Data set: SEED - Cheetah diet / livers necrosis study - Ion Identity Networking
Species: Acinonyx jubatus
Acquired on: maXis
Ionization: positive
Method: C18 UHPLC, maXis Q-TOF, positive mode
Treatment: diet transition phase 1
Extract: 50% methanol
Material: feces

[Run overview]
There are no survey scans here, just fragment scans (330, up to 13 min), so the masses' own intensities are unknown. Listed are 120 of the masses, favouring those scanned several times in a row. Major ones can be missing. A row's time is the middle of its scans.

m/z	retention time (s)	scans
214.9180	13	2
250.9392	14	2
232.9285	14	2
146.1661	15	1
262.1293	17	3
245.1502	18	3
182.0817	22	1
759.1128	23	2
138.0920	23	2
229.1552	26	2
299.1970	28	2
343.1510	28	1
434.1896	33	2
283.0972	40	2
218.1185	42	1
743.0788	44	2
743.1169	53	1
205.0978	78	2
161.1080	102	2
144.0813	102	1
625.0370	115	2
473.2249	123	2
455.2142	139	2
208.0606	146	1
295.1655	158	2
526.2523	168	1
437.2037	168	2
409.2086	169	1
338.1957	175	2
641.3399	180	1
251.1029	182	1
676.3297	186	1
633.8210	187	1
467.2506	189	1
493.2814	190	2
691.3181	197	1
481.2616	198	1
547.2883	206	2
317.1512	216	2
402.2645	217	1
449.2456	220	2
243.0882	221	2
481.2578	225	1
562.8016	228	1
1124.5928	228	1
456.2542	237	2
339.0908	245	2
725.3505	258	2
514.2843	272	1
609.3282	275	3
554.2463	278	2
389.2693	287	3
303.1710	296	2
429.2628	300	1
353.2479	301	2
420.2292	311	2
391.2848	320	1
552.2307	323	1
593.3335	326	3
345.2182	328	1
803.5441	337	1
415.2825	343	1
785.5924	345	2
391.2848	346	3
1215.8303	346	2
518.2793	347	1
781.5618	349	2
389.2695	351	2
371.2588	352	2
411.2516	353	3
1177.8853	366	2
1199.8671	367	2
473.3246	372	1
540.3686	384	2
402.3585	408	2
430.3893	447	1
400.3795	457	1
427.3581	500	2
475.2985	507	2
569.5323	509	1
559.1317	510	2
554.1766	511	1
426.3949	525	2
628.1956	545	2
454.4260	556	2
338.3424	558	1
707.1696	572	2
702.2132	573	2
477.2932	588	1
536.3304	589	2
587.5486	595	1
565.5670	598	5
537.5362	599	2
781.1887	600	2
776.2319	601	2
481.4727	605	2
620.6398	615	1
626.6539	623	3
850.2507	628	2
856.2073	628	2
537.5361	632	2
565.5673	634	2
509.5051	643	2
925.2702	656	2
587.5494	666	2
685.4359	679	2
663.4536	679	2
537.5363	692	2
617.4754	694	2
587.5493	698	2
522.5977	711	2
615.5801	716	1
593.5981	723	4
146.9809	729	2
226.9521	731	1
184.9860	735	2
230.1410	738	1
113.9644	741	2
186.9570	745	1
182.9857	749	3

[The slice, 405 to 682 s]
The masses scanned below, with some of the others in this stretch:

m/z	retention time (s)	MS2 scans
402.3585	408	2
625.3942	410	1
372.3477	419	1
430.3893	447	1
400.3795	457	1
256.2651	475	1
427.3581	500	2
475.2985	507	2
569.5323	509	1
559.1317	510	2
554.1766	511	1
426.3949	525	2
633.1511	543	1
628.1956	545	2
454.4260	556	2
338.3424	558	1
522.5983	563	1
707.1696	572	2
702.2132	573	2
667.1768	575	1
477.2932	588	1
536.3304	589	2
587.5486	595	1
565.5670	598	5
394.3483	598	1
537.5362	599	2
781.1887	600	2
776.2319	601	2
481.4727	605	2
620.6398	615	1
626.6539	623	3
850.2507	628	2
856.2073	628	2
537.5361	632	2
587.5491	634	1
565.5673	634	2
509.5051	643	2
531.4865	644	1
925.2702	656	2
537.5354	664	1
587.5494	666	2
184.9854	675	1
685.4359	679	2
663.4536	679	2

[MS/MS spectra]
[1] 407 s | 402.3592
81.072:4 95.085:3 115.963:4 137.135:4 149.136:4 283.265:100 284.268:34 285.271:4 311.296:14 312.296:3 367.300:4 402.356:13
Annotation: The ion is C23H48NO4+. This scan alone may not settle the call.
Annotated peaks: 283.265: C18H35O2+ | 311.296: C20H39O2+ | 402.356: C23H48NO4+ precursor

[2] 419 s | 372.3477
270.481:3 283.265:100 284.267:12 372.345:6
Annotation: Likely 2-hexadecanoyloxyethyl-(2-hydroxyethyl)-dimethylazanium, CCCCCCCCCCCCCCCC(=O)OCC[N+](C)(C)CCO or a close isomer (C22H46NO3, [M]+).
Annotated peaks: 283.265: C18H35O2+ | 372.345: C22H46NO3+ precursor

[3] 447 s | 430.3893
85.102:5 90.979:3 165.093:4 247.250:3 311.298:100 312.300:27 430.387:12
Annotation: [M]+ of C25H52NO4; a weak lead is bis(2-hydroxyethyl)-methyl-(2-octadecanoyloxyethyl)azanium, CCCCCCCCCCCCCCCCCC(=O)OCC[N+](C)(CCO)CCO or something close to it.
Annotated peaks: 85.102: C6H13+ | 311.298: C20H39O2+ | 430.387: C25H52NO4+ precursor

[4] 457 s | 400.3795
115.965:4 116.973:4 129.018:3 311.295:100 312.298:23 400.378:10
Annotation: The ion is C24H50NO3+. This scan alone may not settle the call.
Possible structures for C24H50NO3 [M]+ (probability): 2-hydroxyethyl-dimethyl-(2-octadecanoyloxyethyl)azanium, CCCCCCCCCCCCCCCCCC(=O)OCC[N+](C)(C)CCO: 0.42 | something else: 0.58
Annotated peaks: 311.295: C20H39O2+ | 400.378: C24H50NO3+ precursor

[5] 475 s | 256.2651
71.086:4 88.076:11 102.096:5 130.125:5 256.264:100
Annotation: C16H34NO+; most likely C16H33NO as [M+H]+. No structure assigned.
Possible structures for C16H33NO [M+H]+ (probability): Palmitamide, CCCCCCCCCCCCCCCC(N)=O: 0.27 | 5-methyl-N-(7-methyloctyl)hexanamide, CC(C)CCCCCCNC(=O)CCCC(C)C: 0.05 | N-dodecylbutanamide, CCCCCCCCCCCCNC(=O)CCC: 0.03 | something else: 0.65
Annotated peaks: 71.086: C5H11+ | 88.076: C4H10NO+ | 256.264: C16H34NO+ precursor

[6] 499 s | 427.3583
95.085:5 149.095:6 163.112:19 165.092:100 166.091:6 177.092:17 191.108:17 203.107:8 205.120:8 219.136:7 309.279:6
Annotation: The ion is C29H47O2+.
Possible structures for C29H46O2 [M+H]+ (probability): CC(C)=CCCC(C)=CCCC(C)CCCC1(C)CCc2c(C)c(O)c(C)c(C)c2O1: 0.48 | something else: 0.52
Annotated peaks: 95.085: C7H11+ | 163.112: C11H15O+ | 165.092: C10H13O2+ | 177.092: C11H13O2+ | 191.108: C12H15O2+ | 203.107: C13H15O2+ | 309.279: C20H37O2+

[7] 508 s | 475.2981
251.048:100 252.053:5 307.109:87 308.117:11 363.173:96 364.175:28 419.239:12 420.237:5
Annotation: C28H44O4P+; most likely C28H43O4P as [M+H]+. No structure assigned.
Annotated peaks: 251.048: C12H12O4P+ | 307.109: C16H20O4P+ | 308.117: C16H21O4P+• | 363.173: C20H28O4P+

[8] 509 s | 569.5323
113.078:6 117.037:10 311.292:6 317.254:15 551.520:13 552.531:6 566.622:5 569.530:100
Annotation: Reads as inorganic or metal-containing ion. This scan alone may not settle the call.

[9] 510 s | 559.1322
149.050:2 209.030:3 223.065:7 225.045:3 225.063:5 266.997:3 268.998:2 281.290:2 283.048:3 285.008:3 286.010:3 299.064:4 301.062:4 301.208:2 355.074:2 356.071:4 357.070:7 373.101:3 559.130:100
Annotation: Reads as siloxane background ion. This scan alone may not settle the call.

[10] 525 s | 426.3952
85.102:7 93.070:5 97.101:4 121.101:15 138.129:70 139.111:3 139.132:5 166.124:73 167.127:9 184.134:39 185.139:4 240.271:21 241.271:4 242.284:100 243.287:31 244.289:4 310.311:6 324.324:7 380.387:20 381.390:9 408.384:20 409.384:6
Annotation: C26H52NO3+; most likely C26H51NO3 as [M+H]+. No structure assigned.
Possible structures for C26H51NO3 [M+H]+ (probability): CCCCCCCCCCCCCCCCNC(=O)CCCCCCCCC(=O)O (in silico): 0.18 | something else: 0.82
Annotated peaks: 85.102: C6H13+ | 93.070: C7H9+ | 121.101: C9H13+ | 138.129: C9H16N+ | 166.124: C10H16NO+ | 184.134: C10H18NO2+ | 240.271: C16H34N+ | 242.284: C16H36N+ | 310.311: C20H40NO+ | 408.384: C26H50NO2+

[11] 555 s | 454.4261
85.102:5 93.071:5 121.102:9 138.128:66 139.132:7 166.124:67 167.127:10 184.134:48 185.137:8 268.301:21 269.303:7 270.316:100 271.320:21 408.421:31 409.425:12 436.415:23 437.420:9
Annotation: [M+H]+ of C28H55NO3; a weak lead is 10-(octadecylamino)-10-oxodecanoic acid, CCCCCCCCCCCCCCCCCCNC(=O)CCCCCCCCC(=O)O or something close to it. Class: Fatty Acyls.
Annotated peaks: 85.102: C6H13+ | 93.071: C7H9+ | 121.102: C9H13+ | 138.128: C9H16N+ | 166.124: C10H16NO+ | 184.134: C10H18NO2+ | 268.301: C18H38N+ | 270.316: C18H40N+ | 408.421: C27H54NO+ | 436.415: C28H54NO2+

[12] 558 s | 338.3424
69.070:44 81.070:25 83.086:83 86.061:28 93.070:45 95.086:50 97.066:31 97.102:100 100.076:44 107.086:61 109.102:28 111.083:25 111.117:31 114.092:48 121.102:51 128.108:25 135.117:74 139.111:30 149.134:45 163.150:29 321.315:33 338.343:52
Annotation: C22H44NO+; most likely C22H43NO as [M+H]+. No structure assigned.
Annotated peaks: 69.070: C5H9+ | 81.070: C6H9+ | 83.086: C6H11+ | 86.061: C4H8NO+ | 93.070: C7H9+ | 95.086: C7H11+ | 97.066: C6H9O+ | 97.102: C7H13+ | 100.076: C5H10NO+ | 107.086: C8H11+ | 109.102: C8H13+ | 111.117: C8H15+ | 114.092: C6H12NO+ | 121.102: C9H13+ | 128.108: C7H14NO+ | 135.117: C10H15+ | 149.134: C11H17+ | 321.315: C22H41O+ | 338.343: C22H44NO+ precursor

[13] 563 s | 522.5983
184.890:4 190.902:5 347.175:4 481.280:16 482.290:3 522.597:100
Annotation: The ion is C36H76N+.

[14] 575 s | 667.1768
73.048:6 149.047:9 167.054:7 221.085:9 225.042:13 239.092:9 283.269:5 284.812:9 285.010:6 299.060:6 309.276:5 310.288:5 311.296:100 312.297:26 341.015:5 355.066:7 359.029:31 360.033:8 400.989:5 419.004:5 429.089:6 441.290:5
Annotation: Reads as siloxane background ion.

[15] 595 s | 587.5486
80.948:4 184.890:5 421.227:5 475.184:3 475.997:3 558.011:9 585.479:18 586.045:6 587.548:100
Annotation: The ion is C36H72N2NaO2+. Another ion of the same compound would help confirm this.

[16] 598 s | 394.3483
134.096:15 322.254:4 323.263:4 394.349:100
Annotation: [M+H]+ of C28H43N, probably DODPA, CC(C)(C)CC(C)(C)c1ccc(Nc2ccc(C(C)(C)CC(C)(C)C)cc2)cc1. Class: Benzene and substituted derivatives.
Possible structures for C28H43N [M+H]+ (probability): DODPA, CC(C)(C)CC(C)(C)c1ccc(Nc2ccc(C(C)(C)CC(C)(C)C)cc2)cc1: 0.71 | CCCCCC(C)(C)c1ccc(Nc2ccc(C(C)(C)CCCCC)cc2)cc1: 0.12 | CCC(C)(C)C(C)(C)c1ccc(Nc2ccc(C(C)(C)C(C)(C)CC)cc2)cc1: 0.04 | something else: 0.13
Annotated peaks: 134.096: C9H12N+ | 322.254: C23H32N+ from *C(C)(C)c1ccc(Nc2ccc(C(C)(C)CC(C)(C)C)cc2)cc1 | 323.263: C23H33N+• | 394.349: C28H44N+ precursor

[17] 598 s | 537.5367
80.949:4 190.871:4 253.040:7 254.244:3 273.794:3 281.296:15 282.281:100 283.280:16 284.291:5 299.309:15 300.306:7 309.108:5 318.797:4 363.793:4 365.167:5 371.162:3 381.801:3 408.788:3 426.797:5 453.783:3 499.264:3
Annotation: [M+H]+ of C34H68N2O2; a weak lead is N-[2-(hexadecanoylamino)ethyl]hexadecanamide, CCCCCCCCCCCCCCCC(=O)NCCNC(=O)CCCCCCCCCCCCCCC or something close to it. This scan alone may not settle the call.
Annotated peaks: 281.296: C18H37N2+ | 282.281: C18H36NO+ | 299.309: C18H39N2O+

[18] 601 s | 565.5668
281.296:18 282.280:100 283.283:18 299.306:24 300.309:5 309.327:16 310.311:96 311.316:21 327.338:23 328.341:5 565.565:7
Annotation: Likely N-[2-(hexadecanoylamino)ethyl]octadecanamide, CCCCCCCCCCCCCCCCCC(=O)NCCNC(=O)CCCCCCCCCCCCCCC or a close isomer (C36H72N2O2, [M+H]+). Class: Fatty Acyls.
Annotated peaks: 281.296: C18H37N2+ | 282.280: C18H36NO+ | 299.306: C18H39N2O+ | 309.327: C20H41N2+ | 310.311: C20H40NO+ | 327.338: C20H43N2O+ | 565.565: C36H73N2O2+ precursor

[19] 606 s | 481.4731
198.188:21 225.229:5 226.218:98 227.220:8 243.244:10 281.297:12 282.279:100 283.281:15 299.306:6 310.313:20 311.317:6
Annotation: C30H61N2O2+; most likely C30H60N2O2 as [M+H]+. No structure assigned.
Possible structures for C30H60N2O2 [M+H]+ (probability): CCCCCCCCCCCCCCCC(=O)NCCNC(=O)CCCCCCCCCCC (in silico): 0.18 | something else: 0.82
Annotated peaks: 226.218: C14H28NO+ | 243.244: C14H31N2O+ | 281.297: C18H37N2+ | 282.279: C18H36NO+ | 299.306: C18H39N2O+ | 310.313: C20H40NO+

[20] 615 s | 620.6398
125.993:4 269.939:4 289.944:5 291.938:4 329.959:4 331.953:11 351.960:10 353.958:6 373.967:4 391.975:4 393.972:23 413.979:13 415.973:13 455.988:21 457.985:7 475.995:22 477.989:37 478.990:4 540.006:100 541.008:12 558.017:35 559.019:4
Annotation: Reads as inorganic or metal-containing ion. This scan alone may not settle the call.

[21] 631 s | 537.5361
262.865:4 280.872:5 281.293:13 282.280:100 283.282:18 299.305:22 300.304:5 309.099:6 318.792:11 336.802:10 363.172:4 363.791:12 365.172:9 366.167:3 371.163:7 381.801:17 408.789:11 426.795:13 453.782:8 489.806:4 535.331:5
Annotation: [M+H]+ of C34H68N2O2; a weak lead is N-[2-(hexadecanoylamino)ethyl]hexadecanamide, CCCCCCCCCCCCCCCC(=O)NCCNC(=O)CCCCCCCCCCCCCCC or something close to it. Class: Fatty Acyls.
Annotated peaks: 282.280: C18H36NO+ | 299.305: C18H39N2O+

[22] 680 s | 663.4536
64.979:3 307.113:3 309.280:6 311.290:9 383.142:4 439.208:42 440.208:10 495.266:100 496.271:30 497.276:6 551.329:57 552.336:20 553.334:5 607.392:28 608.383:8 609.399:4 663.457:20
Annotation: C42H63O4P, seen as [M+H]+. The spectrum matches Tris(2,4-di-tert-butylphenyl)phosphate, O=P(Oc1ccc(C(C)(C)C)cc1C(C)(C)C)(Oc1ccc(C(C)(C)C)cc1C(C)(C)C)Oc1ccc(C(C)(C)C)cc1C(C)(C)C (MSI level 2).
Annotated peaks: 383.142: C22H24O4P+ | 439.208: C26H32O4P+ | 495.266: C30H40O4P+ | 551.329: C34H48O4P+ | 552.336: C34H49O4P+• | 607.392: C38H56O4P+ | 663.457: C42H64O4P+ precursor

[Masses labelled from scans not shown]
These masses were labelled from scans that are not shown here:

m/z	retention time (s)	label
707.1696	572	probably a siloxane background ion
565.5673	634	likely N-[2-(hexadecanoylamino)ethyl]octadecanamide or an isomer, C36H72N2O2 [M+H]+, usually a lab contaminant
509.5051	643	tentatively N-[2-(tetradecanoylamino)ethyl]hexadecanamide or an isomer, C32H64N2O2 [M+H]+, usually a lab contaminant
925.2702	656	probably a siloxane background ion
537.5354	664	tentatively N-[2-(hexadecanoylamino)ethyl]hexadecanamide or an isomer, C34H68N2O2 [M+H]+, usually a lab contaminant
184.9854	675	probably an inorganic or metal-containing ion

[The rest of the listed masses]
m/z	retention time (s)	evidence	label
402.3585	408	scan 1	probably C23H48NO4+
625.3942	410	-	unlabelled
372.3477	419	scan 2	likely 2-hexadecanoyloxyethyl-(2-hydroxyethyl)-dimethylazanium or an isomer, C22H46NO3 [M]+
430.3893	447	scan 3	tentatively bis(2-hydroxyethyl)-methyl-(2-octadecanoyloxyethyl)azanium or an isomer, C25H52NO4 [M]+, usually a lab contaminant
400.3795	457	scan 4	probably C24H50NO3+
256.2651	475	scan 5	probably C16H33NO [M+H]+
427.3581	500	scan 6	C29H47O2+
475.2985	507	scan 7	probably C28H43O4P [M+H]+
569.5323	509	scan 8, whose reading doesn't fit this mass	unlabelled
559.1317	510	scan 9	probably a siloxane background ion
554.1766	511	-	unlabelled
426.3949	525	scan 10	probably C26H51NO3 [M+H]+
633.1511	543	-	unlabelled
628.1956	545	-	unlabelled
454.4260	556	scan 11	tentatively 10-(octadecylamino)-10-oxodecanoic acid or an isomer, C28H55NO3 [M+H]+, usually a lab contaminant
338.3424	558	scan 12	probably C22H43NO [M+H]+
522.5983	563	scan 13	probably C36H76N+
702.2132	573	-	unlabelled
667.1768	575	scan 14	probably a siloxane background ion
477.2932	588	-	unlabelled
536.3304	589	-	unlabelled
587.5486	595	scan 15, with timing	probably [M+Na]+ of the molecule that gives 565.5670 (likely N-[2-(hexadecanoylamino)ethyl]octadecanamide or an isomer), usually a lab contaminant
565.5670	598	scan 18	likely N-[2-(hexadecanoylamino)ethyl]octadecanamide or an isomer, C36H72N2O2 [M+H]+, usually a lab contaminant
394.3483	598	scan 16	likely DODPA, C28H43N [M+H]+, usually a lab contaminant
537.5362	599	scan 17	tentatively N-[2-(hexadecanoylamino)ethyl]hexadecanamide or an isomer, C34H68N2O2 [M+H]+, usually a lab contaminant
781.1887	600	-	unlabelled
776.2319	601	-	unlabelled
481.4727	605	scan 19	probably C30H60N2O2 [M+H]+
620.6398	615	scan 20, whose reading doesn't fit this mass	unlabelled
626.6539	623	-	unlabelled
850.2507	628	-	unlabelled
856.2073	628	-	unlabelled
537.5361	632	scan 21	tentatively N-[2-(hexadecanoylamino)ethyl]hexadecanamide or an isomer, C34H68N2O2 [M+H]+, usually a lab contaminant
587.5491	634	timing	probably [M+Na]+ of the molecule that gives 565.5673 (likely N-[2-(hexadecanoylamino)ethyl]octadecanamide or an isomer), usually a lab contaminant
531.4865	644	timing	probably [M+Na]+ of the molecule that gives 509.5051 (C32H64N2O2), usually a lab contaminant
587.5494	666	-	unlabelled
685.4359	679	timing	probably [M+Na]+ of the molecule that gives 663.4536 (putatively Tris(2,4-di-tert-butylphenyl)phosphate), usually a lab contaminant
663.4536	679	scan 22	putatively Tris(2,4-di-tert-butylphenyl)phosphate, C42H63O4P [M+H]+, usually a lab contaminant

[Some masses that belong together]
- At 598 s, 2 masses probably come from one molecule, likely N-[2-(hexadecanoylamino)ethyl]octadecanamide or an isomer (C36H72N2O2), usually a lab contaminant: 565.5670 [M+H]+ and 587.5486 [M+Na]+.
- At 634 s, 2 masses probably come from one molecule, likely N-[2-(hexadecanoylamino)ethyl]octadecanamide or an isomer (C36H72N2O2), usually a lab contaminant: 565.5673 [M+H]+ and 587.5491 [M+Na]+.
- At 643 s, 2 masses probably come from one molecule, tentatively N-[2-(tetradecanoylamino)ethyl]hexadecanamide or an isomer (C32H64N2O2), usually a lab contaminant: 509.5051 [M+H]+ and 531.4865 [M+Na]+.
- At 679 s, 2 masses probably come from one molecule, putatively Tris(2,4-di-tert-butylphenyl)phosphate (C42H63O4P), usually a lab contaminant: 663.4536 [M+H]+ and 685.4359 [M+Na]+.